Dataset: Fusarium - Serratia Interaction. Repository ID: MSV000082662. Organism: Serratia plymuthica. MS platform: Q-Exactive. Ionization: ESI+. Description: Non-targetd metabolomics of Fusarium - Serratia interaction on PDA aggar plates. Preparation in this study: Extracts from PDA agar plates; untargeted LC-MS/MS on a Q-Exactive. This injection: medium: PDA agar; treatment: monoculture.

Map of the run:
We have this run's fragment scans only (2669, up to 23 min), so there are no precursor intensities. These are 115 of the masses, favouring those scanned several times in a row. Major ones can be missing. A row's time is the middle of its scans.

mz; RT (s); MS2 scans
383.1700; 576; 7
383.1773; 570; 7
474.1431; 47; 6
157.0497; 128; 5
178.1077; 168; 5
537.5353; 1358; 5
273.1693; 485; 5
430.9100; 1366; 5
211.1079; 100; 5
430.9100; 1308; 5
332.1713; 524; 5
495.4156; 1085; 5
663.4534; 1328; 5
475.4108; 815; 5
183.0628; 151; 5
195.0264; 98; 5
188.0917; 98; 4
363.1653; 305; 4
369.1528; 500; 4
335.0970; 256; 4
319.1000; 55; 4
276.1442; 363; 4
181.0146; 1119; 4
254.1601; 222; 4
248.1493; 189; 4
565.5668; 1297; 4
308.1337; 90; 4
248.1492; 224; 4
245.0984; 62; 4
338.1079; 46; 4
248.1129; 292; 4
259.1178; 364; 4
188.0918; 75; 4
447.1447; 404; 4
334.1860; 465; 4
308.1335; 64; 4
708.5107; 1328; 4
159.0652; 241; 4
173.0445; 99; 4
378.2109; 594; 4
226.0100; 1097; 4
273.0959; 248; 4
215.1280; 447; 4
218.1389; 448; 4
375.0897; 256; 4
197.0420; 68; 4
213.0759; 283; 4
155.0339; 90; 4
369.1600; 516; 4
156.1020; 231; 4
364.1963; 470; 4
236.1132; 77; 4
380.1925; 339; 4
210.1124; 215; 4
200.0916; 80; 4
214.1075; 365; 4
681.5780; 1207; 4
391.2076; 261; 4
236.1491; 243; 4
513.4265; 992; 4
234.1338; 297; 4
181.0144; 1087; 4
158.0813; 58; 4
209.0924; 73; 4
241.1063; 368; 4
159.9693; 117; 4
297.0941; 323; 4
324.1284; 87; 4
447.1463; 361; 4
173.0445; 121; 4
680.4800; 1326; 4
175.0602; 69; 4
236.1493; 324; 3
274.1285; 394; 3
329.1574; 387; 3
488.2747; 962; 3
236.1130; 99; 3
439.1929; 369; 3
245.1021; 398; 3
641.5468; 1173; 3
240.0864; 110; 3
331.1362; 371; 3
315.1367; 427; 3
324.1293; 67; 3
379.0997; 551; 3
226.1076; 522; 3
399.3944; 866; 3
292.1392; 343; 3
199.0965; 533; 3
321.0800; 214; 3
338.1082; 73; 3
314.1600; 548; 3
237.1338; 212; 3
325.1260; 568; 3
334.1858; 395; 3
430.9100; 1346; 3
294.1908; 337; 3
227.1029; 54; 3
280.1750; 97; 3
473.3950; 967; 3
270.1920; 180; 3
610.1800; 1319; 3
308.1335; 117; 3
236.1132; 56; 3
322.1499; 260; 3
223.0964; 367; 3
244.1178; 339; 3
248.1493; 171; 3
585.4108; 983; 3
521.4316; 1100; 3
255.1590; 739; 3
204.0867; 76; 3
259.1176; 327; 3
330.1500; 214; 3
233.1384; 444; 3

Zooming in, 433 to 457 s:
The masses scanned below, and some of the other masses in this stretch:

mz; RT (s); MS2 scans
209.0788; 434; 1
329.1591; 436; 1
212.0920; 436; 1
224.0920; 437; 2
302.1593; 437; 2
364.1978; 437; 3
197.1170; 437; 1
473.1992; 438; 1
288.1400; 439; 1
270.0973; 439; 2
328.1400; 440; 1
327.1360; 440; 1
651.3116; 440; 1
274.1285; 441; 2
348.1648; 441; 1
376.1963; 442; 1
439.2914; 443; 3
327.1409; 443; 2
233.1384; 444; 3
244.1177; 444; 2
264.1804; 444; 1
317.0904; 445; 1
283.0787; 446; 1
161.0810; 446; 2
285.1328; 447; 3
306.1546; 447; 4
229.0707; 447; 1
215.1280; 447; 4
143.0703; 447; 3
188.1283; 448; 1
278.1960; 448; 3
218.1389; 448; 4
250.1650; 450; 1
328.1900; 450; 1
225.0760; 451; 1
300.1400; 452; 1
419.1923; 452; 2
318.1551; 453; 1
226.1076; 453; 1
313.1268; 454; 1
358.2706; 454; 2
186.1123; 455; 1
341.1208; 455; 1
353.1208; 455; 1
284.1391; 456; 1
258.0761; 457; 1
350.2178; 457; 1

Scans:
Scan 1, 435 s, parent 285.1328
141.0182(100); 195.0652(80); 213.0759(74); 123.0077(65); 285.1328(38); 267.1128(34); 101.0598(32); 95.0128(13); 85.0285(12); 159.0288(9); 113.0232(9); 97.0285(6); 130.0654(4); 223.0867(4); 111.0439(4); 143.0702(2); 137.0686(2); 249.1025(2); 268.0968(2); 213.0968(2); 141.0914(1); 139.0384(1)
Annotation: Ion formula probably C14H21O6+.
Annotated peaks:
  m/z 85.0285 C4H5O2+
  m/z 95.0128 C5H3O2+
  m/z 97.0285 C5H5O2+
  m/z 101.0598 C5H9O2+
  m/z 113.0232 C5H5O3+
  m/z 141.0182 C6H5O4+
  m/z 159.0288 C6H7O5+
  m/z 195.0652 C10H11O4+
  m/z 213.0759 C10H13O5+
  m/z 285.1328 C14H21O6+ (precursor)

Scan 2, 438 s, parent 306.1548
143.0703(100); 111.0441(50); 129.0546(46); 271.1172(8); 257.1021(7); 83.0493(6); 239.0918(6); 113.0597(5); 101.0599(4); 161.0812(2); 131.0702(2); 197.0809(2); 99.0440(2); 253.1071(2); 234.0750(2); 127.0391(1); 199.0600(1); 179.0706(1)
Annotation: Ion formula C13H24NO7+; adduct and structure open.
Annotated peaks:
  m/z 83.0493 C5H7O+
  m/z 101.0599 C5H9O2+
  m/z 111.0441 C6H7O2+
  m/z 113.0597 C6H9O2+
  m/z 129.0546 C6H9O3+
  m/z 143.0703 C7H11O3+
  m/z 239.0918 C12H15O5+
  m/z 257.1021 C12H17O6+
  m/z 271.1172 C13H19O6+

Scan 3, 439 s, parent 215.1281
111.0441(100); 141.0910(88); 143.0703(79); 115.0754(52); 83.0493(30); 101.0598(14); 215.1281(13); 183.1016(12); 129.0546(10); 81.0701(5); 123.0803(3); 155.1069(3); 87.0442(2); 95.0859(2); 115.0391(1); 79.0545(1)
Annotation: Ion formula C11H19O4+; adduct and structure open.
Annotated peaks:
  m/z 81.0701 C6H9+
  m/z 83.0493 C5H7O+
  m/z 101.0598 C5H9O2+
  m/z 111.0441 C6H7O2+
  m/z 115.0754 C6H11O2+
  m/z 129.0546 C6H9O3+
  m/z 141.0910 C8H13O2+
  m/z 143.0703 C7H11O3+
  m/z 183.1016 C10H15O3+
  m/z 215.1281 C11H19O4+ (precursor)

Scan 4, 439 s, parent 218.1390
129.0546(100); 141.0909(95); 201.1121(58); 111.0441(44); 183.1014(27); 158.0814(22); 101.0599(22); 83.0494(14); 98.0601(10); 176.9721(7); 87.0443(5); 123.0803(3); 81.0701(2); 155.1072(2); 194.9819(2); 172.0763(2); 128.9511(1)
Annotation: Ion formula C10H20NO4+; adduct and structure open.
Annotated peaks:
  m/z 83.0494 C5H7O+
  m/z 87.0443 C4H7O2+
  m/z 101.0599 C5H9O2+
  m/z 111.0441 C6H7O2+
  m/z 129.0546 C6H9O3+
  m/z 141.0909 C8H13O2+
  m/z 158.0814 C7H12NO3+
  m/z 183.1014 C10H15O3+
  m/z 201.1121 C10H17O4+

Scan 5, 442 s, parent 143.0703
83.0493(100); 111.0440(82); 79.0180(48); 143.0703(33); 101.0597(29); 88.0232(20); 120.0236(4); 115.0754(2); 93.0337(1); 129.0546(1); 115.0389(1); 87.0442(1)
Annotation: Ion formula C7H11O3+; adduct and structure open.
Annotated peaks:
  m/z 79.0180 C5H3O+
  m/z 83.0493 C5H7O+
  m/z 101.0597 C5H9O2+
  m/z 111.0440 C6H7O2+
  m/z 143.0703 C7H11O3+ (precursor)

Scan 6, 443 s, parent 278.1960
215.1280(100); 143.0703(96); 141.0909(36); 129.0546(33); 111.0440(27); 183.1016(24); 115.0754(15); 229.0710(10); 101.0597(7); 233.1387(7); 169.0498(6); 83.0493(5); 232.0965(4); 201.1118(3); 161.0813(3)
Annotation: Ion formula probably C13H28NO5+.
Annotated peaks:
  m/z 83.0493 C5H7O+
  m/z 101.0597 C5H9O2+
  m/z 111.0440 C6H7O2+
  m/z 115.0754 C6H11O2+
  m/z 129.0546 C6H9O3+
  m/z 141.0909 C8H13O2+
  m/z 143.0703 C7H11O3+
  m/z 183.1016 C10H15O3+
  m/z 215.1280 C11H19O4+
  m/z 233.1387 C11H21O5+

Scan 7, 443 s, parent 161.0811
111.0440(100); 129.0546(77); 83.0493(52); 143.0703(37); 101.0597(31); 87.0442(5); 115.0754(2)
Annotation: Ion formula C7H13O4+; adduct and structure open.
Annotated peaks:
  m/z 83.0493 C5H7O+
  m/z 87.0442 C4H7O2+
  m/z 101.0597 C5H9O2+
  m/z 111.0440 C6H7O2+
  m/z 129.0546 C6H9O3+
  m/z 143.0703 C7H11O3+

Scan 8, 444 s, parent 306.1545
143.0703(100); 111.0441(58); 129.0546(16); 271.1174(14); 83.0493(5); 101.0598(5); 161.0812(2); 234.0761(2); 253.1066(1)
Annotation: Ion formula C13H24NO7+; adduct and structure open.
Annotated peaks:
  m/z 83.0493 C5H7O+
  m/z 101.0598 C5H9O2+
  m/z 111.0441 C6H7O2+
  m/z 129.0546 C6H9O3+
  m/z 143.0703 C7H11O3+
  m/z 271.1174 C13H19O6+

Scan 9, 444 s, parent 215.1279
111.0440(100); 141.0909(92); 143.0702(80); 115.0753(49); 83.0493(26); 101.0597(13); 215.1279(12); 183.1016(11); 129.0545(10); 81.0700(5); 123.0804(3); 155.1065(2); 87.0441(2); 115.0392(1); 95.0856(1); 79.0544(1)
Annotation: Ion formula C11H19O4+; adduct and structure open.
Annotated peaks:
  m/z 81.0700 C6H9+
  m/z 83.0493 C5H7O+
  m/z 101.0597 C5H9O2+
  m/z 111.0440 C6H7O2+
  m/z 115.0753 C6H11O2+
  m/z 129.0545 C6H9O3+
  m/z 141.0909 C8H13O2+
  m/z 143.0702 C7H11O3+
  m/z 183.1016 C10H15O3+
  m/z 215.1279 C11H19O4+ (precursor)

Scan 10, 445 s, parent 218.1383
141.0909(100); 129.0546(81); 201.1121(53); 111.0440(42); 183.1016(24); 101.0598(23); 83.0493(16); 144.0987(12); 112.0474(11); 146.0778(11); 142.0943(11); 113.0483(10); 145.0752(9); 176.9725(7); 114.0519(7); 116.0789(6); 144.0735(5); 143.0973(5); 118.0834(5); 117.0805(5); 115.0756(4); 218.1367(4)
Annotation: Ion C10H20NO4+, likely [M+NH4]+ of C10H16O4; structure open.
Candidates for C10H16O4 [M+NH4]+, with the chance of each:
  8% 1,6-dioxacyclododecane-7,12-dione, O=C1CCCCC(=O)OCCCCO1
  7% 2,2-dimethyl-1,4-dioxecane-5,10-dione, CC1(C)COC(=O)CCCCC(=O)O1
  4% 2,3-dimethyl-1,4-dioxecane-5,10-dione, CC1OC(=O)CCCCC(=O)OC1C
  81% not listed
Annotated peaks:
  m/z 83.0493 C5H7O+
  m/z 101.0598 C5H9O2+
  m/z 111.0440 C6H7O2+
  m/z 129.0546 C6H9O3+
  m/z 141.0909 C8H13O2+
  m/z 183.1016 C10H15O3+
  m/z 201.1121 C10H17O4+
  m/z 218.1367 C10H20NO4+ (precursor)

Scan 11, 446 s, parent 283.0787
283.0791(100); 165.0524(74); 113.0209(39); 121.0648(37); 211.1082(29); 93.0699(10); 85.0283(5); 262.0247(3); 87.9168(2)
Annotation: Ion formula probably C11H16NaO7+.
Candidates for C11H16O7 [M+Na]+, with the chance of each:
  14% COC(=O)C1=CC(O)C(O)C(OC(C)C(=O)O)C1
  86% not listed
Annotated peaks:
  m/z 85.0283 C4H5O2+
  m/z 93.0699 C7H9+
  m/z 113.0209 C3H6NaO3+
  m/z 121.0648 C8H9O+
  m/z 165.0524 C7H10NaO3+
  m/z 283.0791 C11H16NaO7+ (precursor)

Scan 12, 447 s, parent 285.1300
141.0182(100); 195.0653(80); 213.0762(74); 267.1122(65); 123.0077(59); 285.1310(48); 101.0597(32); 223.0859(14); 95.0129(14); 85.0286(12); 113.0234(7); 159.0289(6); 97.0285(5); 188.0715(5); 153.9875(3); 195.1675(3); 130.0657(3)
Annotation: Small ions: 101.0597 C5H9O2+, 85.0286 C4H5O2+.

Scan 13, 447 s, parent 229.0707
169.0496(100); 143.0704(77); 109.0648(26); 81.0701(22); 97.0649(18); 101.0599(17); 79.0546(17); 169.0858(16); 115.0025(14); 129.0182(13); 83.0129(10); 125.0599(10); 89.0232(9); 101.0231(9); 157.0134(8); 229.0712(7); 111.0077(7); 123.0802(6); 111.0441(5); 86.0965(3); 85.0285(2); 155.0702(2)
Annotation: Ion formula probably C10H13O6+.
Annotated peaks:
  m/z 79.0546 C6H7+
  m/z 81.0701 C6H9+
  m/z 83.0129 C4H3O2+
  m/z 89.0232 C3H5O3+
  m/z 97.0649 C6H9O+
  m/z 101.0231 C4H5O3+
  m/z 101.0599 C5H9O2+
  m/z 109.0648 C7H9O+
  m/z 111.0077 C5H3O3+
  m/z 111.0441 C6H7O2+
  m/z 115.0025 C4H3O4+
  m/z 123.0802 C8H11O+
  m/z 125.0599 C7H9O2+
  m/z 129.0182 C5H5O4+
  m/z 143.0704 C7H11O3+
  m/z 157.0134 C6H5O5+
  m/z 169.0496 C8H9O4+
  m/z 229.0712 C10H13O6+ (precursor)

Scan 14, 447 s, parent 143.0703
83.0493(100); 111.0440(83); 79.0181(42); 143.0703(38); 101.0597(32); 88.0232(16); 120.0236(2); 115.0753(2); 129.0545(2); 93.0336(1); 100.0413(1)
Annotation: Ion formula C7H11O3+; adduct and structure open.
Candidates for C7H10O3 [M+H]+, with the chance of each:
  13% 4,4-dimethoxycyclopent-2-en-1-one, COC1(OC)C=CC(=O)C1
  11% 3,4-dimethoxycyclopent-2-en-1-one, COC1=CC(=O)CC1OC
  3% 3,5-dimethoxycyclopent-2-en-1-one, COC1=CC(=O)C(OC)C1
  73% not listed
Annotated peaks:
  m/z 79.0181 C5H3O+
  m/z 83.0493 C5H7O+
  m/z 101.0597 C5H9O2+
  m/z 111.0440 C6H7O2+
  m/z 143.0703 C7H11O3+ (precursor)

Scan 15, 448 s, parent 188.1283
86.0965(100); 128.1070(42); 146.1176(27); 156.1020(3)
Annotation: Ion C9H18NO3+, likely [M+H]+ of C9H17NO3; structure open. Class: Carboxylic acids and derivatives.
Annotated peaks:
  m/z 86.0965 C5H12N+
  m/z 128.1070 C7H14NO+
  m/z 146.1176 C7H16NO2+

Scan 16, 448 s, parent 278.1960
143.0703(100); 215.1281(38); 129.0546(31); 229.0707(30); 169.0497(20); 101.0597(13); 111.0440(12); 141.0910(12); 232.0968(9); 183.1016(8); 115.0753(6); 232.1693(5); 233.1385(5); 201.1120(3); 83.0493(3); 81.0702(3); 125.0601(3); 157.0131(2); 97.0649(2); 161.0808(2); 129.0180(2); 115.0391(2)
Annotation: Ion C13H28NO5+, likely [M+NH4]+ of C13H24O5; structure open.
Candidates for C13H24O5 [M+NH4]+, with the chance of each:
  6% 6-(7-hydroxyheptoxy)-6-oxohexanoic acid, O=C(O)CCCCC(=O)OCCCCCCCO
  5% O=C(O)CCCCCC(=O)OCCCCCCO (in silico)
  4% 6-O-(6-hydroxyhexyl) 1-O-methyl hexanedioate, COC(=O)CCCCC(=O)OCCCCCCO
  85% not listed
Annotated peaks:
  m/z 101.0597 C5H9O2+
  m/z 111.0440 C6H7O2+
  m/z 115.0753 C6H11O2+
  m/z 129.0546 C6H9O3+
  m/z 141.0910 C8H13O2+
  m/z 143.0703 C7H11O3+
  m/z 183.1016 C10H15O3+
  m/z 215.1281 C11H19O4+
  m/z 233.1385 C11H21O5+

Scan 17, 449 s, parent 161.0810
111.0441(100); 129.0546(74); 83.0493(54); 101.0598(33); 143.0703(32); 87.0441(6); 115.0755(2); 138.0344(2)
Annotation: Ion C7H13O4+, likely [M+H]+ of C7H12O4; structure open.
Candidates for C7H12O4 [M+H]+, with the chance of each:
  13% Methyl hexanedioate, COC(=O)CCCCC(=O)O
  5% pimelic acid, O=C(O)CCCCCC(=O)O
  82% not listed
Annotated peaks:
  m/z 83.0493 C5H7O+
  m/z 87.0441 C4H7O2+
  m/z 101.0598 C5H9O2+
  m/z 111.0441 C6H7O2+
  m/z 129.0546 C6H9O3+
  m/z 143.0703 C7H11O3+

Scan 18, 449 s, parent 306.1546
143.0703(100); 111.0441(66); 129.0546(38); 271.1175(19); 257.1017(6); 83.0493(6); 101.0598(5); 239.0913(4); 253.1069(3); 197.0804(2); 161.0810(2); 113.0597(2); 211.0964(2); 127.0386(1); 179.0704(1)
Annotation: Ion formula C13H24NO7+; adduct and structure open.
Annotated peaks:
  m/z 83.0493 C5H7O+
  m/z 101.0598 C5H9O2+
  m/z 111.0441 C6H7O2+
  m/z 129.0546 C6H9O3+
  m/z 143.0703 C7H11O3+
  m/z 239.0913 C12H15O5+
  m/z 257.1017 C12H17O6+
  m/z 271.1175 C13H19O6+

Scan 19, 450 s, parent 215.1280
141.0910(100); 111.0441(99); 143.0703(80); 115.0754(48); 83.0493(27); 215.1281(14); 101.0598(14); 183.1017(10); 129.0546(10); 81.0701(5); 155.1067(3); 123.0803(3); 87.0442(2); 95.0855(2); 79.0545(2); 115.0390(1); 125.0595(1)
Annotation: Ion formula C11H19O4+; adduct and structure open.
Annotated peaks:
  m/z 81.0701 C6H9+
  m/z 83.0493 C5H7O+
  m/z 101.0598 C5H9O2+
  m/z 111.0441 C6H7O2+
  m/z 115.0754 C6H11O2+
  m/z 129.0546 C6H9O3+
  m/z 141.0910 C8H13O2+
  m/z 143.0703 C7H11O3+
  m/z 183.1017 C10H15O3+
  m/z 215.1281 C11H19O4+ (precursor)

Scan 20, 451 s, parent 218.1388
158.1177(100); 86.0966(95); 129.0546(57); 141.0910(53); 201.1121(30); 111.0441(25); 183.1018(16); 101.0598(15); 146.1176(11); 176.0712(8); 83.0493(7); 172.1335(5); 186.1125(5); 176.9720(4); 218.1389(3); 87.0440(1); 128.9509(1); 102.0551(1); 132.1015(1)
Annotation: Ion formula C10H20NO4+; adduct and structure open. Class: Carboxylic acids and derivatives.
Annotated peaks:
  m/z 83.0493 C5H7O+
  m/z 86.0966 C5H12N+
  m/z 101.0598 C5H9O2+
  m/z 111.0441 C6H7O2+
  m/z 129.0546 C6H9O3+
  m/z 141.0910 C8H13O2+
  m/z 146.1176 C7H16NO2+
  m/z 158.1177 C8H16NO2+
  m/z 172.1335 C9H18NO2+
  m/z 183.1018 C10H15O3+
  m/z 186.1125 C9H16NO3+
  m/z 201.1121 C10H17O4+
  m/z 218.1389 C10H20NO4+ (precursor)

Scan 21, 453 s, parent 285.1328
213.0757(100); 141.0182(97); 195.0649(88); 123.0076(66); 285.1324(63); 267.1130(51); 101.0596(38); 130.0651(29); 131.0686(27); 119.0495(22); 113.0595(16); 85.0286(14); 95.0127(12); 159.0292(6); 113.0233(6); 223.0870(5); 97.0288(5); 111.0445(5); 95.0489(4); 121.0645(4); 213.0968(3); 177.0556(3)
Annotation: Ion formula probably C14H21O6+.
Annotated peaks:
  m/z 85.0286 C4H5O2+
  m/z 95.0127 C5H3O2+
  m/z 97.0288 C5H5O2+
  m/z 101.0596 C5H9O2+
  m/z 111.0445 C6H7O2+
  m/z 113.0233 C5H5O3+
  m/z 113.0595 C6H9O2+
  m/z 119.0495 C8H7O+
  m/z 141.0182 C6H5O4+
  m/z 159.0292 C6H7O5+
  m/z 195.0649 C10H11O4+
  m/z 213.0757 C10H13O5+
  m/z 285.1324 C14H21O6+ (precursor)

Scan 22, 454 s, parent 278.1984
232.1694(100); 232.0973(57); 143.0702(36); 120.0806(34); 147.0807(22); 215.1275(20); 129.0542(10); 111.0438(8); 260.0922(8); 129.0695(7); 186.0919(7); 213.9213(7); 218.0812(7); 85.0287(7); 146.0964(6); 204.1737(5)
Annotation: No confident match or formula.

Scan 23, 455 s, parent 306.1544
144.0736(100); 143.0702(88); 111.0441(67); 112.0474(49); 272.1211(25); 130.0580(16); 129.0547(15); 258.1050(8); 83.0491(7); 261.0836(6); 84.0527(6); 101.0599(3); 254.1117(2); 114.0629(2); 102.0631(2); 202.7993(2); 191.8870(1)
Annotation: Ion formula C13H24NO7+; adduct and structure open. This scan alone may not settle the call. Some main peaks are unassigned, so the spectrum may be mixed.

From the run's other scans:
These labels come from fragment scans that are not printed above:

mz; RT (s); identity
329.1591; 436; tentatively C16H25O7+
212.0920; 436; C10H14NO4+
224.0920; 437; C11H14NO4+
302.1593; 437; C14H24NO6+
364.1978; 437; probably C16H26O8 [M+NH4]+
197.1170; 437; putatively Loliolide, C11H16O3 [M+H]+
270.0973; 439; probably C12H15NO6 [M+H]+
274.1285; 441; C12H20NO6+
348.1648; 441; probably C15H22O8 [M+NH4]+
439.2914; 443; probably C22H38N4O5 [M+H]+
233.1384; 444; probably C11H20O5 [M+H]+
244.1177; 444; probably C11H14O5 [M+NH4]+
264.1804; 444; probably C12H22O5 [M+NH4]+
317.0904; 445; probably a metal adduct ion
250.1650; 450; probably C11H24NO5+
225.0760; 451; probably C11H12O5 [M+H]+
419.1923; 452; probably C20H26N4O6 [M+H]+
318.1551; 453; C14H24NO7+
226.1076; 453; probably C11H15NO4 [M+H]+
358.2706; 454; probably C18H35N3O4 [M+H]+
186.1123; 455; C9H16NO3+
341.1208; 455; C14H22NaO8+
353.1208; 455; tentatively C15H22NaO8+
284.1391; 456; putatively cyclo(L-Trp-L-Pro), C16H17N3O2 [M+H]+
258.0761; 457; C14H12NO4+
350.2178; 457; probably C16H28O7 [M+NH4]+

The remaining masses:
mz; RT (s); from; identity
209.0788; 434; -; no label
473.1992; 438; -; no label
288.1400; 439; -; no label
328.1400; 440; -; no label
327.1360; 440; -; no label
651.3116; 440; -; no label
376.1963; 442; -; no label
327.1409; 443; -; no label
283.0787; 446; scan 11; tentatively C11H16NaO7+
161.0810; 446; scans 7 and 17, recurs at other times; probably C7H12O4 [M+H]+ (perhaps background, or a peak's tail)
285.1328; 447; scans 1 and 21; tentatively C14H21O6+
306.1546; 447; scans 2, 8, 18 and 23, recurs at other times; C13H24NO7+ (perhaps background, or a peak's tail)
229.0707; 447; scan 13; tentatively C10H13O6+
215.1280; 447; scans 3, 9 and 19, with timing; probably [M+H-H2O]+ of the molecule that gives 233.1384 (C11H20O5)
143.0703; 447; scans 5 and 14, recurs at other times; C7H11O3+ (perhaps background, or a peak's tail)
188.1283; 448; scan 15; probably C9H17NO3 [M+H]+
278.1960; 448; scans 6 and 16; probably C13H24O5 [M+NH4]+
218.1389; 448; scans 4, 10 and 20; probably C10H16O4 [M+NH4]+
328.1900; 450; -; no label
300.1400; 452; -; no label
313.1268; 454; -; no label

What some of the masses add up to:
- At 444 s, 2 masses probably come from one molecule, C11H20O5: 233.1384 [M+H]+ and 215.1280 [M+H-H2O]+.